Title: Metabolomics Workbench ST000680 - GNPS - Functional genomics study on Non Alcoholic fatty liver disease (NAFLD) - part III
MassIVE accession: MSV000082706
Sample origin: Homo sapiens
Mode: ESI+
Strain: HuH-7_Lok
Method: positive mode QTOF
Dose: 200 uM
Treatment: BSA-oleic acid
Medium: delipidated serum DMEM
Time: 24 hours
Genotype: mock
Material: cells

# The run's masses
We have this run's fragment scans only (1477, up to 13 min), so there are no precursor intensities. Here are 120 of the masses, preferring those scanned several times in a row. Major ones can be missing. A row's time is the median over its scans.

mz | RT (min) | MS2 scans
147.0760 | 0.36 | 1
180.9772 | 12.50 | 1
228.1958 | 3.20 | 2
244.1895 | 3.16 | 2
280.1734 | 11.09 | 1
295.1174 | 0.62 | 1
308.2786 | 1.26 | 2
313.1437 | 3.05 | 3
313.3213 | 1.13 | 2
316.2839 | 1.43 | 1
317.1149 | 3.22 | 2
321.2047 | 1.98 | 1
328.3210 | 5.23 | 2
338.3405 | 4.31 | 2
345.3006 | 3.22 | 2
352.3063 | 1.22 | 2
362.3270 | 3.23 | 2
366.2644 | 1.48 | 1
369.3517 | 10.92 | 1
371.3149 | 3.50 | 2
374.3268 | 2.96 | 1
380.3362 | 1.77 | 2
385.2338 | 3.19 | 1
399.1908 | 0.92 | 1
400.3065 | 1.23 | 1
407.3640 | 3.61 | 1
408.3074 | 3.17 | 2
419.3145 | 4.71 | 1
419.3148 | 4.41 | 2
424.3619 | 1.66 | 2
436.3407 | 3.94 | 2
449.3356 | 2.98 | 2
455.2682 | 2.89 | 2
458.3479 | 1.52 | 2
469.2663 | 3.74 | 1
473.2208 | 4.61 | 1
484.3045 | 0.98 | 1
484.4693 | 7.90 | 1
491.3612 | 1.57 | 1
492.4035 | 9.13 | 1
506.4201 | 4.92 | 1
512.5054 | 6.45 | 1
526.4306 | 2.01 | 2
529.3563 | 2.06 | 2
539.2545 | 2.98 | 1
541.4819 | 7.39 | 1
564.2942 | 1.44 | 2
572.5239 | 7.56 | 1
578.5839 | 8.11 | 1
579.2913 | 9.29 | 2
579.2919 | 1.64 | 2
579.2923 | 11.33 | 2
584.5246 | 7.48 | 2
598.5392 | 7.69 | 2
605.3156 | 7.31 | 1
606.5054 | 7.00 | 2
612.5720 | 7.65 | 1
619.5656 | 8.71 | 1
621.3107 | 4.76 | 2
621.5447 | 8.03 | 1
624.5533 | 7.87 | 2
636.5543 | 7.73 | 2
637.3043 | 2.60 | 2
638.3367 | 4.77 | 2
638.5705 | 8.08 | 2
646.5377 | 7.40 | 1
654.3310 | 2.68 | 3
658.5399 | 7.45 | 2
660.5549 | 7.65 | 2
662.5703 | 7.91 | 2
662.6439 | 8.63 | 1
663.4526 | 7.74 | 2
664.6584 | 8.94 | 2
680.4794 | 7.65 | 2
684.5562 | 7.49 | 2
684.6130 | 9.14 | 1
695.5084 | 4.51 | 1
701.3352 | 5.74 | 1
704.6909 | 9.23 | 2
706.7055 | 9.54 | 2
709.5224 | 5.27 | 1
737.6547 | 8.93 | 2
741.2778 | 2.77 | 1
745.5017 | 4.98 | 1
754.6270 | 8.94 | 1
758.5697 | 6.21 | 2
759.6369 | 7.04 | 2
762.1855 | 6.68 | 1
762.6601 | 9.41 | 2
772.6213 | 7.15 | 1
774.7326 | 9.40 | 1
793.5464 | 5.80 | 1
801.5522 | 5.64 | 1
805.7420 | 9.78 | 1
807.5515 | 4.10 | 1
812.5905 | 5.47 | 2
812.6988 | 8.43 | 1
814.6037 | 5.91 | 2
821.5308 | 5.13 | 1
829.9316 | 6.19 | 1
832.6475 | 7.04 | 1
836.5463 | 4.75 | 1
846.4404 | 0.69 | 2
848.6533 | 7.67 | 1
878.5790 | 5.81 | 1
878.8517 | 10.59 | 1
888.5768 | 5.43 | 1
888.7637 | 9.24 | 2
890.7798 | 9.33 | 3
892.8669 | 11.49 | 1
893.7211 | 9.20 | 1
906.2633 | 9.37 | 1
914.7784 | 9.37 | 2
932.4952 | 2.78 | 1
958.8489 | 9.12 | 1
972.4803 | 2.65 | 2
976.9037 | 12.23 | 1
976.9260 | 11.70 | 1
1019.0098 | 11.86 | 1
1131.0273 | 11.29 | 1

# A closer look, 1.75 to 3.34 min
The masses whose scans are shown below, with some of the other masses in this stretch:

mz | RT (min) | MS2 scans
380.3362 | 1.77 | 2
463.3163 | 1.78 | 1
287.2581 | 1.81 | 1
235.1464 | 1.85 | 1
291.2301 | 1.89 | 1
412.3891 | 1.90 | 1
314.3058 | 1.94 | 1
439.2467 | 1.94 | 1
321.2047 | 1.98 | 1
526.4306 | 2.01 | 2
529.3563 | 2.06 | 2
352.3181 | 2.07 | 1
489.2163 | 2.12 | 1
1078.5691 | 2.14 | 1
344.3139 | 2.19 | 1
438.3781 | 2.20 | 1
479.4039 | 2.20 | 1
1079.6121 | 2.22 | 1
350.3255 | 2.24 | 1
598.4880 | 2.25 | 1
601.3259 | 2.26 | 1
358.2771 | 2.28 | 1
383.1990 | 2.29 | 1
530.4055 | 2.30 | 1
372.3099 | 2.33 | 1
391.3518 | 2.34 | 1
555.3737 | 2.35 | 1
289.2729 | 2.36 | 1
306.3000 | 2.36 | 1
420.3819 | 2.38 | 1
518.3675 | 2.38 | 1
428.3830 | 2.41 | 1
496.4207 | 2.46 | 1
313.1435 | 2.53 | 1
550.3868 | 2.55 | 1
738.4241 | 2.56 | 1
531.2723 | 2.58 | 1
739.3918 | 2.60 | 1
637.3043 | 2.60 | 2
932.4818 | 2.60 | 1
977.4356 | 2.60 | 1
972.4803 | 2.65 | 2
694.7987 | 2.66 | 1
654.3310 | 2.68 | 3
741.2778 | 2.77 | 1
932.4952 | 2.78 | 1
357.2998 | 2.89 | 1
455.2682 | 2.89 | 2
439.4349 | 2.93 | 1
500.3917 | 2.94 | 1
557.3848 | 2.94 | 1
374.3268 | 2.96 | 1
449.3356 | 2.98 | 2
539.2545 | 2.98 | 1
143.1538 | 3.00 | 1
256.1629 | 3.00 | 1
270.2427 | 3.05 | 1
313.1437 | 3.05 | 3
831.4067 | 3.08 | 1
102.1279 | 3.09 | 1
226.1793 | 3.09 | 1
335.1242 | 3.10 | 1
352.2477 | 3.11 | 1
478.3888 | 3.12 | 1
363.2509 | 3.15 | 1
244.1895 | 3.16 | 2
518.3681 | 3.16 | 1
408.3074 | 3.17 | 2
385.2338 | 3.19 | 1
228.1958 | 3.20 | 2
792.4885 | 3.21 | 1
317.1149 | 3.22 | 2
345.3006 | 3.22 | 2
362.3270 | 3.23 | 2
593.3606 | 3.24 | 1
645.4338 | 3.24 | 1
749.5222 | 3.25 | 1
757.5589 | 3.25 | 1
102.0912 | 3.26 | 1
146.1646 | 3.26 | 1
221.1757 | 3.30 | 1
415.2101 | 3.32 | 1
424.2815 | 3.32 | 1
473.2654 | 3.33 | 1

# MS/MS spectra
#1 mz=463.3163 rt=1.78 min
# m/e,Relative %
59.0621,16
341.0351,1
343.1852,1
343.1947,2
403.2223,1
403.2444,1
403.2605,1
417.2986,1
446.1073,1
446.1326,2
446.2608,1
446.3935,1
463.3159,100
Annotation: Ion formula probably C26H43N2O5+. This ion alone may not settle the call.

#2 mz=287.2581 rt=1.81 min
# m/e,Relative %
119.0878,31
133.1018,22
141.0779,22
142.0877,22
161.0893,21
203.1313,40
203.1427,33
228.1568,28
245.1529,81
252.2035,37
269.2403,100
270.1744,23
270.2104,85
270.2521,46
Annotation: Unknown.

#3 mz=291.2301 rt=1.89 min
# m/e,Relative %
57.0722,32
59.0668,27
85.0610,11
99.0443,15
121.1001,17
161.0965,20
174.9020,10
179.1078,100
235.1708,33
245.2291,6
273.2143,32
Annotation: Ion C19H31O2+, likely [M+H]+ of C19H30O2; structure open.
Peak assignments:
  99.0443: C5H7O2+
  121.1001: C9H13+
  161.0965: C11H13O+
  179.1078: C11H15O2+
  235.1708: C15H23O2+ loss of C4H8
Candidates for C19H30O2 [M+H]+, with the chance of each:
  1-(3,5-ditert-butyl-4-hydroxyphenyl)pentan-1-one, CCCCC(=O)c1cc(C(C)(C)C)c(O)c(C(C)(C)C)c1 0.10
  other 0.90

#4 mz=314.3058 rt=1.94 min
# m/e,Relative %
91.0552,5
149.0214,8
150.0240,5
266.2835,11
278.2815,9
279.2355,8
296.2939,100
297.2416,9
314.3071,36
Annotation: Tentative formulas, best first: C19H40NO2+ 0.95. Top candidate: [M+H]+ of C19H39NO2. If C19H40NO2+: fragments: 296.2939 C19H38NO+, 266.2835 C18H36N+, 91.0552 C7H7+.

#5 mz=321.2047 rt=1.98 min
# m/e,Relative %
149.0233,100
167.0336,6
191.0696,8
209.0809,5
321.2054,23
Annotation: Ion C19H29O4+, likely [M+H]+ of C19H28O4; structure open. Likely class: Benzene and substituted derivatives.
Peak assignments:
  149.0233: C8H5O3+
  167.0336: C8H7O4+
  191.0696: C11H11O3+
  209.0809: C11H13O4+
  321.2054: C19H29O4+ precursor
Candidates for C19H28O4 [M+H]+, with the chance of each:
  CCCCCCC(C)OC(=O)c1ccccc1C(=O)OCCC (in silico) 0.14
  Phthalic acid, octyl propyl ester, CCCCCCCCOC(=O)c1ccccc1C(=O)OCCC 0.09
  2-undecoxycarbonylbenzoic acid, CCCCCCCCCCCOC(=O)c1ccccc1C(=O)O 0.06
  2-O-(2-ethylhexyl) 1-O-propyl benzene-1,2-dicarboxylate, CCCCC(CC)COC(=O)c1ccccc1C(=O)OCCC 0.03
  CCCCCC(CC)OC(=O)c1ccccc1C(=O)OCCC (in silico) 0.03
  other 0.65

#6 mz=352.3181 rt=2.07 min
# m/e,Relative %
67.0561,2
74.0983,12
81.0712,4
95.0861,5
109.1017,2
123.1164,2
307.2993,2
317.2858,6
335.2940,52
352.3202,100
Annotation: Ion formula C22H42NO2+; adduct and structure open.
Peak assignments:
  95.0861: C7H11+
  109.1017: C8H13+
  123.1164: C9H15+
  307.2993: C21H39O+ loss of CH3NO
  317.2858: C22H37O+ loss of H2O + NH3
  335.2940: C22H39O2+ loss of NH3
  352.3202: C22H42NO2+ precursor

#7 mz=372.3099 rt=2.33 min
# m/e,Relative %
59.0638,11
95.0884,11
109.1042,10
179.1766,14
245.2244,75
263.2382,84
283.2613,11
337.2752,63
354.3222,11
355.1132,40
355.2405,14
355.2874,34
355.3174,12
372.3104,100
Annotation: Ion formula probably C19H43NNaO4+. This ion alone may not settle the call.

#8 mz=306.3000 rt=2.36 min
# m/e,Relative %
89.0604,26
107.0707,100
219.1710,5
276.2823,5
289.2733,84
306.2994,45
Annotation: Ion C17H40NO3+, likely [M+NH4]+ of C17H36O3; structure open.
Peak assignments:
  107.0707: C4H11O3+
  289.2733: C17H37O3+ loss of NH3
  306.2994: C17H40NO3+ precursor
Candidates for C17H36O3 [M+NH4]+, with the chance of each:
  2-(2-tridecoxyethoxy)ethanol, CCCCCCCCCCCCCOCCOCCO 0.44
  2-[2-(11-methyldodecoxy)ethoxy]ethanol, CC(C)CCCCCCCCCCOCCOCCO 0.03
  other 0.53

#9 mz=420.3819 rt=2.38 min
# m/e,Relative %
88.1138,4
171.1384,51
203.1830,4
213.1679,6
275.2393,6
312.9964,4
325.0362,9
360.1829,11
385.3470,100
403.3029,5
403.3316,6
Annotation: Ion C27H50NO2+, likely [M+NH4]+ of C27H46O2; structure open.
Peak assignments:
  171.1384: C10H19O2+
  385.3470: C27H45O+ loss of H2O + NH3
Candidates for C27H46O2 [M+NH4]+, with the chance of each:
  15alpha-Hydroxycholestene, CC(C)CCCC(C)C1CC(O)C2=C3CCC4CC(O)CCC4(C)C3CCC21C 0.06
  26-hydroxycholesterol, CC(CO)CCCC(C)C1CCC2C3CC=C4CC(O)CCC4(C)C3CCC12C 0.06
  21-phenyl heneicosanoic acid, O=C(O)CCCCCCCCCCCCCCCCCCCCc1ccccc1 0.06
  other 0.82

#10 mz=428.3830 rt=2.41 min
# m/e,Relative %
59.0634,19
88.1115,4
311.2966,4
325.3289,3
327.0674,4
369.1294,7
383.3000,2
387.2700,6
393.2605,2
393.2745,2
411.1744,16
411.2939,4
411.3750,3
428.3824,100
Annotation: Small ions: 88.1115 C5H14N+.

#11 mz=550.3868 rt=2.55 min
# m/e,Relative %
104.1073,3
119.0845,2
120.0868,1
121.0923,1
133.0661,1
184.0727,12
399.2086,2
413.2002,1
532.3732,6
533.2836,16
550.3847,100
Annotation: Level 3: LPC 20:1 | C28H56NO7P | [M+H]+.
Peak assignments:
  104.1073: C5H14NO+
  119.0845: C9H11+
  184.0727: C5H15NO4P+
  532.3732: C28H55NO6P+ loss of H2O
  550.3847: C28H57NO7P+ precursor

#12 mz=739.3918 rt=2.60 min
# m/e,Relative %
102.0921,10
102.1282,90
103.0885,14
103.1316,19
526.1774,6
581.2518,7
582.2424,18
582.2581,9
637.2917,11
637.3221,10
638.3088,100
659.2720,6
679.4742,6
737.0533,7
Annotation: Small ions: 102.1282 C6H16N+, 102.0921 C5H12NO+.

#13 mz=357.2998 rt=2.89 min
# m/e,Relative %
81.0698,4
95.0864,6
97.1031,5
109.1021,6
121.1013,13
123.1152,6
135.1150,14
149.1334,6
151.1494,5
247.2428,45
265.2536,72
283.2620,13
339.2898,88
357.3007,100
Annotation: [M+H]+ of MG 18:1, C21H40O4.
Peak assignments:
  81.0698: C6H9+
  95.0864: C7H11+
  109.1021: C8H13+
  121.1013: C9H13+
  149.1334: C11H17+
  247.2428: C18H31+
  265.2536: C18H33O+ loss of C3H8O3
  283.2620: C18H35O2+ loss of C3H6O2
  339.2898: C21H39O3+ loss of H2O
  357.3007: C21H41O4+ precursor

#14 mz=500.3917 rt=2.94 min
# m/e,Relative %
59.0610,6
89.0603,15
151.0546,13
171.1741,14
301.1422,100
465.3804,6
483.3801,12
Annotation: Small ions: 89.0603 C4H9O2+, 59.0610 C2H7N2+. Often a marker: 89.0603 (polyethylene glycol unit); isomers are possible.

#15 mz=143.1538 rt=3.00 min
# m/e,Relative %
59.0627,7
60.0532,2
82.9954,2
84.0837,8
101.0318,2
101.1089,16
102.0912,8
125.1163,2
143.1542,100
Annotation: Ion formula probably C8H19N2+. The call may need more than this one scan.

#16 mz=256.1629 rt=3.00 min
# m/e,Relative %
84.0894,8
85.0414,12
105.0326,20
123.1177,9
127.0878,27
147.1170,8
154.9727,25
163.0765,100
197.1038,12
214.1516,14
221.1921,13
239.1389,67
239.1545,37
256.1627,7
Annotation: Losses from the precursor: C2H2O to 214.1516.

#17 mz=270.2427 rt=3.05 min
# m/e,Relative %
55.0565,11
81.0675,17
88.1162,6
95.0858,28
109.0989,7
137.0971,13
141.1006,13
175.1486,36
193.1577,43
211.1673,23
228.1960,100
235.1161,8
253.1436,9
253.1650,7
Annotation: Ion formula probably C16H32NO2+. A better scan would help confirm this.
Peak assignments:
  95.0858: C7H11+
  137.0971: C9H13O+
  175.1486: C13H19+
  193.1577: C13H21O+
  228.1960: C13H26NO2+ loss of C3H6

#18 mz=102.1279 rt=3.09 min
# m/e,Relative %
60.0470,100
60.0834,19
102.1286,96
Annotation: Ion formula probably C6H16N+.

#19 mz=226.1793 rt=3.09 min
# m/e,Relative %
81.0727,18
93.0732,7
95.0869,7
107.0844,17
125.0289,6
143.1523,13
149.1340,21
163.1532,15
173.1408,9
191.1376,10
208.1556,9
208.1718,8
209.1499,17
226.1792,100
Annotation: Ion formula C13H24NO2+; adduct and structure open.

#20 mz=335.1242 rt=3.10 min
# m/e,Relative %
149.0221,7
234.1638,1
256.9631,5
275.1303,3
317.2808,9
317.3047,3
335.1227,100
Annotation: Ion formula C19H20NaO4+; adduct and structure open. This ion alone may not settle the call.

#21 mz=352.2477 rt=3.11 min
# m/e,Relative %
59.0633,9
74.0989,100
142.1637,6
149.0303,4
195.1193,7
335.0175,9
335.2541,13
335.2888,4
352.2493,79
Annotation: Ion formula probably C20H34NO4+. The call may need more than this one scan.

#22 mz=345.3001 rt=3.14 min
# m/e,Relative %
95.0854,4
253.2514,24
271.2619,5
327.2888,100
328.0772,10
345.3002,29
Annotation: A weak lead: MG 17:0, C20H40O4, [M+H]+.
Peak assignments:
  95.0854: C7H11+
  253.2514: C17H33O+ loss of C3H8O3
  271.2619: C17H35O2+ loss of C3H6O2
  327.2888: C20H39O3+ loss of H2O
  345.3002: C20H41O4+ precursor

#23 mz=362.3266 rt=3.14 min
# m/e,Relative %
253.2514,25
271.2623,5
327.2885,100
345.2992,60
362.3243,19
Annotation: Appears at about the same time as scan 22, and the two masses fit one molecule, C20H40O4, as [M+H]+ there and [M+NH4]+ here. Likely the lipid MG 17:0 (C20H40O4, [M+NH4]+).
Peak assignments:
  253.2514: C17H33O+
  271.2623: C17H35O2+ loss of C3H9NO2
  327.2885: C20H39O3+ loss of H2O + NH3
  345.2992: C20H41O4+ loss of NH3
  362.3243: C20H44NO4+ precursor

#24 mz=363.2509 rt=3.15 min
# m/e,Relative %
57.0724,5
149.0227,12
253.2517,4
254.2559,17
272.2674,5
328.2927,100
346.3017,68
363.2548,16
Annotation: Ion formula probably C22H35O4+. Some main peaks are unassigned, so the spectrum may be mixed.

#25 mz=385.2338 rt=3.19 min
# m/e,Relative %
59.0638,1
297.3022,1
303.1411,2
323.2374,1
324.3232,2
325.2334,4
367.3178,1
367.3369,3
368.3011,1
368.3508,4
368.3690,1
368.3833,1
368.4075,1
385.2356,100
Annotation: Ion formula probably C22H34NaO4+. This ion alone may not settle the call.

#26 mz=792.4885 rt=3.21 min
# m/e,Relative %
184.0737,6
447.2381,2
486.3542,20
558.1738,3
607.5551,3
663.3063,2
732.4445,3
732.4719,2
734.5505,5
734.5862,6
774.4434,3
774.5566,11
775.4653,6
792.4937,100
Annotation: Losses from the precursor: NH3 to 775.4653, C2H4O2 to 732.4719.

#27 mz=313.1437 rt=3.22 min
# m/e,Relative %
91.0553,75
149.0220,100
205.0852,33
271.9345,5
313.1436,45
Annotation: Ion formula probably C19H21O4+. The call may need more than this one scan.
Peak assignments:
  91.0553: C7H7+
  205.0852: C12H13O3+
  313.1436: C19H21O4+ precursor
Candidates for C19H20O4 [M+H]+, with the chance of each:
  Benzyl butyl phthalate, CCCCOC(=O)c1ccccc1C(=O)OCc1ccccc1 0.56
  other 0.44

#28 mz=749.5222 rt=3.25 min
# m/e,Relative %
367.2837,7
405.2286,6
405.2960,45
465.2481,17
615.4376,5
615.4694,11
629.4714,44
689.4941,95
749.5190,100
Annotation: Tentative formulas, best first: C42H74N2O7P+ 0.10.

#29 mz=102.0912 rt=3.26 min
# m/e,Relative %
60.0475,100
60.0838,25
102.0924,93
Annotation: Ion formula probably C5H12NO+.

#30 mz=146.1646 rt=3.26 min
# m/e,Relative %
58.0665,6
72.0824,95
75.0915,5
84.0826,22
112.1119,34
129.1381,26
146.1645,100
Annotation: Ion formula probably C7H20N3+. A better scan would help confirm this. Some main peaks are unassigned, so the spectrum may be mixed.

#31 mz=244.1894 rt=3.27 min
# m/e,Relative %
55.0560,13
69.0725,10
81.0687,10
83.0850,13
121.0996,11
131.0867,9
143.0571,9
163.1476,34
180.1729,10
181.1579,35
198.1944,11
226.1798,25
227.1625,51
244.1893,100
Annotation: Ion formula C13H26NO3+; adduct and structure open.

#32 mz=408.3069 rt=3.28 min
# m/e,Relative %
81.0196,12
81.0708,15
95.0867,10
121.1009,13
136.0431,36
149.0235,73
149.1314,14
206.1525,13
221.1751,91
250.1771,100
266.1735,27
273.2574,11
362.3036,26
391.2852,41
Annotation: Losses from the precursor: CH2O2 to 362.3036. Small ions: 121.1009 C9H13+, 81.0708 C6H9+.

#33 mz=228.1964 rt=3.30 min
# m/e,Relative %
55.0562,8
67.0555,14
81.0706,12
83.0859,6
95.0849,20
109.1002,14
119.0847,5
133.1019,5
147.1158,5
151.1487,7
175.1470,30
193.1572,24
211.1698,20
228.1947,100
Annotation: Ion formula C13H26NO2+; adduct and structure open. Likely class: Fatty Acyls.
Peak assignments:
  81.0706: C6H9+
  83.0859: C6H11+
  95.0849: C7H11+
  109.1002: C8H13+
  119.0847: C9H11+
  133.1019: C10H13+
  147.1158: C11H15+
  151.1487: C11H19+ loss of C2H7NO2
  175.1470: C13H19+ loss of 2 H2O + NH3
  211.1698: C13H23O2+ loss of NH3
  228.1947: C13H26NO2+ precursor

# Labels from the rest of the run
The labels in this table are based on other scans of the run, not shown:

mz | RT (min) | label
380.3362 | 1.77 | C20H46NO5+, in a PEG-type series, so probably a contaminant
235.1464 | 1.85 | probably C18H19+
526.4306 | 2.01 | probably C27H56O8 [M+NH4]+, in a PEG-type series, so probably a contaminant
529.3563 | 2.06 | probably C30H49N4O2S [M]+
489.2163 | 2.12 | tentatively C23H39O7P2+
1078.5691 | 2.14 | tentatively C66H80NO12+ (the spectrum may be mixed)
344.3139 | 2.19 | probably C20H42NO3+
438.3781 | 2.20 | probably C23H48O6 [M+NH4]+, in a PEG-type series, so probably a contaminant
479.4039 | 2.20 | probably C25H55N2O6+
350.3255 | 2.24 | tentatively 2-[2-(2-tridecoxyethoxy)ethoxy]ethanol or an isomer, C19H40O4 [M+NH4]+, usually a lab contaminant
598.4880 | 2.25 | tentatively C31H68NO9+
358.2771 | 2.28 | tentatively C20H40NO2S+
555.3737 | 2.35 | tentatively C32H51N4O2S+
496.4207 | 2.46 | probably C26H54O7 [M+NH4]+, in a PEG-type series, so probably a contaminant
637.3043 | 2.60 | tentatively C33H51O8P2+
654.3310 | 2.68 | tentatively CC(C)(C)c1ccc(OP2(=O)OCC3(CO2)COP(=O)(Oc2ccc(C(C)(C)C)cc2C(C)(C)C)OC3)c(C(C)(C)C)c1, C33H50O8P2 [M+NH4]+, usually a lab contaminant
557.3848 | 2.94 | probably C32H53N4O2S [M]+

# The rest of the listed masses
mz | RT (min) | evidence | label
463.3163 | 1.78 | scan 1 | tentatively C26H43N2O5+
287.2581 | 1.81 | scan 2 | no label
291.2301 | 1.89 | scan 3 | probably C19H30O2 [M+H]+
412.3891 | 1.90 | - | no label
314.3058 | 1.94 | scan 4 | no label
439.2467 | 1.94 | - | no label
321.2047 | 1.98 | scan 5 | probably C19H28O4 [M+H]+
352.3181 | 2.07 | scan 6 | C22H42NO2+
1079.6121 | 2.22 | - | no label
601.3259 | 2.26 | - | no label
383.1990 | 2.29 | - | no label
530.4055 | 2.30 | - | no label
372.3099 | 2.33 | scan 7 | tentatively C19H43NNaO4+
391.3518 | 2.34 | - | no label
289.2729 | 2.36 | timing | probably [M+H]+ of the molecule that gives 306.3000 (C17H36O3), in a PEG-type series, so probably a contaminant
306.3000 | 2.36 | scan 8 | probably C17H36O3 [M+NH4]+, in a PEG-type series, so probably a contaminant
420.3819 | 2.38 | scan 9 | probably C27H46O2 [M+NH4]+
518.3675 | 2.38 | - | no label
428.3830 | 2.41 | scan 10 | no label
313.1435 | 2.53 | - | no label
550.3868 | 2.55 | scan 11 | LPC 20:1, C28H56NO7P [M+H]+
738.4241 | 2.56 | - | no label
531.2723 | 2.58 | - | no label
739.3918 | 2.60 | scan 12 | no label
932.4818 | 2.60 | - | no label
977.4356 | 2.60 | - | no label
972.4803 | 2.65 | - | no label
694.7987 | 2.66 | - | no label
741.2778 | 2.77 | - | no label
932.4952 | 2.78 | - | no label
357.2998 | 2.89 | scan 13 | MG 18:1, C21H40O4 [M+H]+
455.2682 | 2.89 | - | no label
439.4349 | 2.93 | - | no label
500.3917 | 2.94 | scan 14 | no label
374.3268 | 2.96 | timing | probably [M+NH4]+ of the molecule that gives 357.2998 (MG 18:1)
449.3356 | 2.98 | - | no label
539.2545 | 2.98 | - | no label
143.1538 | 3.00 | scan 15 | tentatively C8H19N2+
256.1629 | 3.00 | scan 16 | no label
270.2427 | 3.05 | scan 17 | tentatively C16H32NO2+
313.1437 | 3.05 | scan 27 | tentatively C19H21O4+
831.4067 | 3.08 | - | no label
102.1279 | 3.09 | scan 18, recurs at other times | tentatively C6H16N+ (perhaps background, or a peak's tail)
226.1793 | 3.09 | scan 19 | probably C13H24NO2+
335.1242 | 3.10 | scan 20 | probably C19H20NaO4+
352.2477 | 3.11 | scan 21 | tentatively C20H34NO4+
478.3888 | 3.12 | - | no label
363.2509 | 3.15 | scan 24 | tentatively C22H35O4+ (the spectrum may be mixed)
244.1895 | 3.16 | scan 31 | probably C13H26NO3+
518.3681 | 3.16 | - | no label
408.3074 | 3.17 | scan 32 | no label
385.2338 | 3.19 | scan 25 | tentatively C22H34NaO4+
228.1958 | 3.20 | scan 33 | C13H26NO2+
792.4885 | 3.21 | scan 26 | no label
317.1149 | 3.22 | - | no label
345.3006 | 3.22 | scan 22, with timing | probably [M+H]+ of the molecule that gives 362.3270 (likely MG 17:0)
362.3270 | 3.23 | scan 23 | likely MG 17:0, C20H40O4 [M+NH4]+
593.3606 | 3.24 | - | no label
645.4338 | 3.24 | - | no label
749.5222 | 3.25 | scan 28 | no label
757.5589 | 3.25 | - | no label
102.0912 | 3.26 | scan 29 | tentatively C5H12NO+
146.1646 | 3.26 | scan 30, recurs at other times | tentatively C7H20N3+ (the spectrum may be mixed) (perhaps background, or a peak's tail)
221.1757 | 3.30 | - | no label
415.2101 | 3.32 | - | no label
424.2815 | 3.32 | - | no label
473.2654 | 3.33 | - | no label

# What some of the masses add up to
- At 2.36 min, 2 masses probably come from one molecule, C17H36O3, in a PEG-type series, so probably a contaminant: 306.3000 [M+NH4]+ and 289.2729 [M+H]+.
- At 2.89 min, 2 masses probably come from one molecule, MG 18:1 (C21H40O4): 357.2998 [M+H]+ and 374.3268 [M+NH4]+.
- At 3.23 min, 2 masses probably come from one molecule, likely MG 17:0 (C20H40O4): 362.3270 [M+NH4]+ and 345.3006 [M+H]+.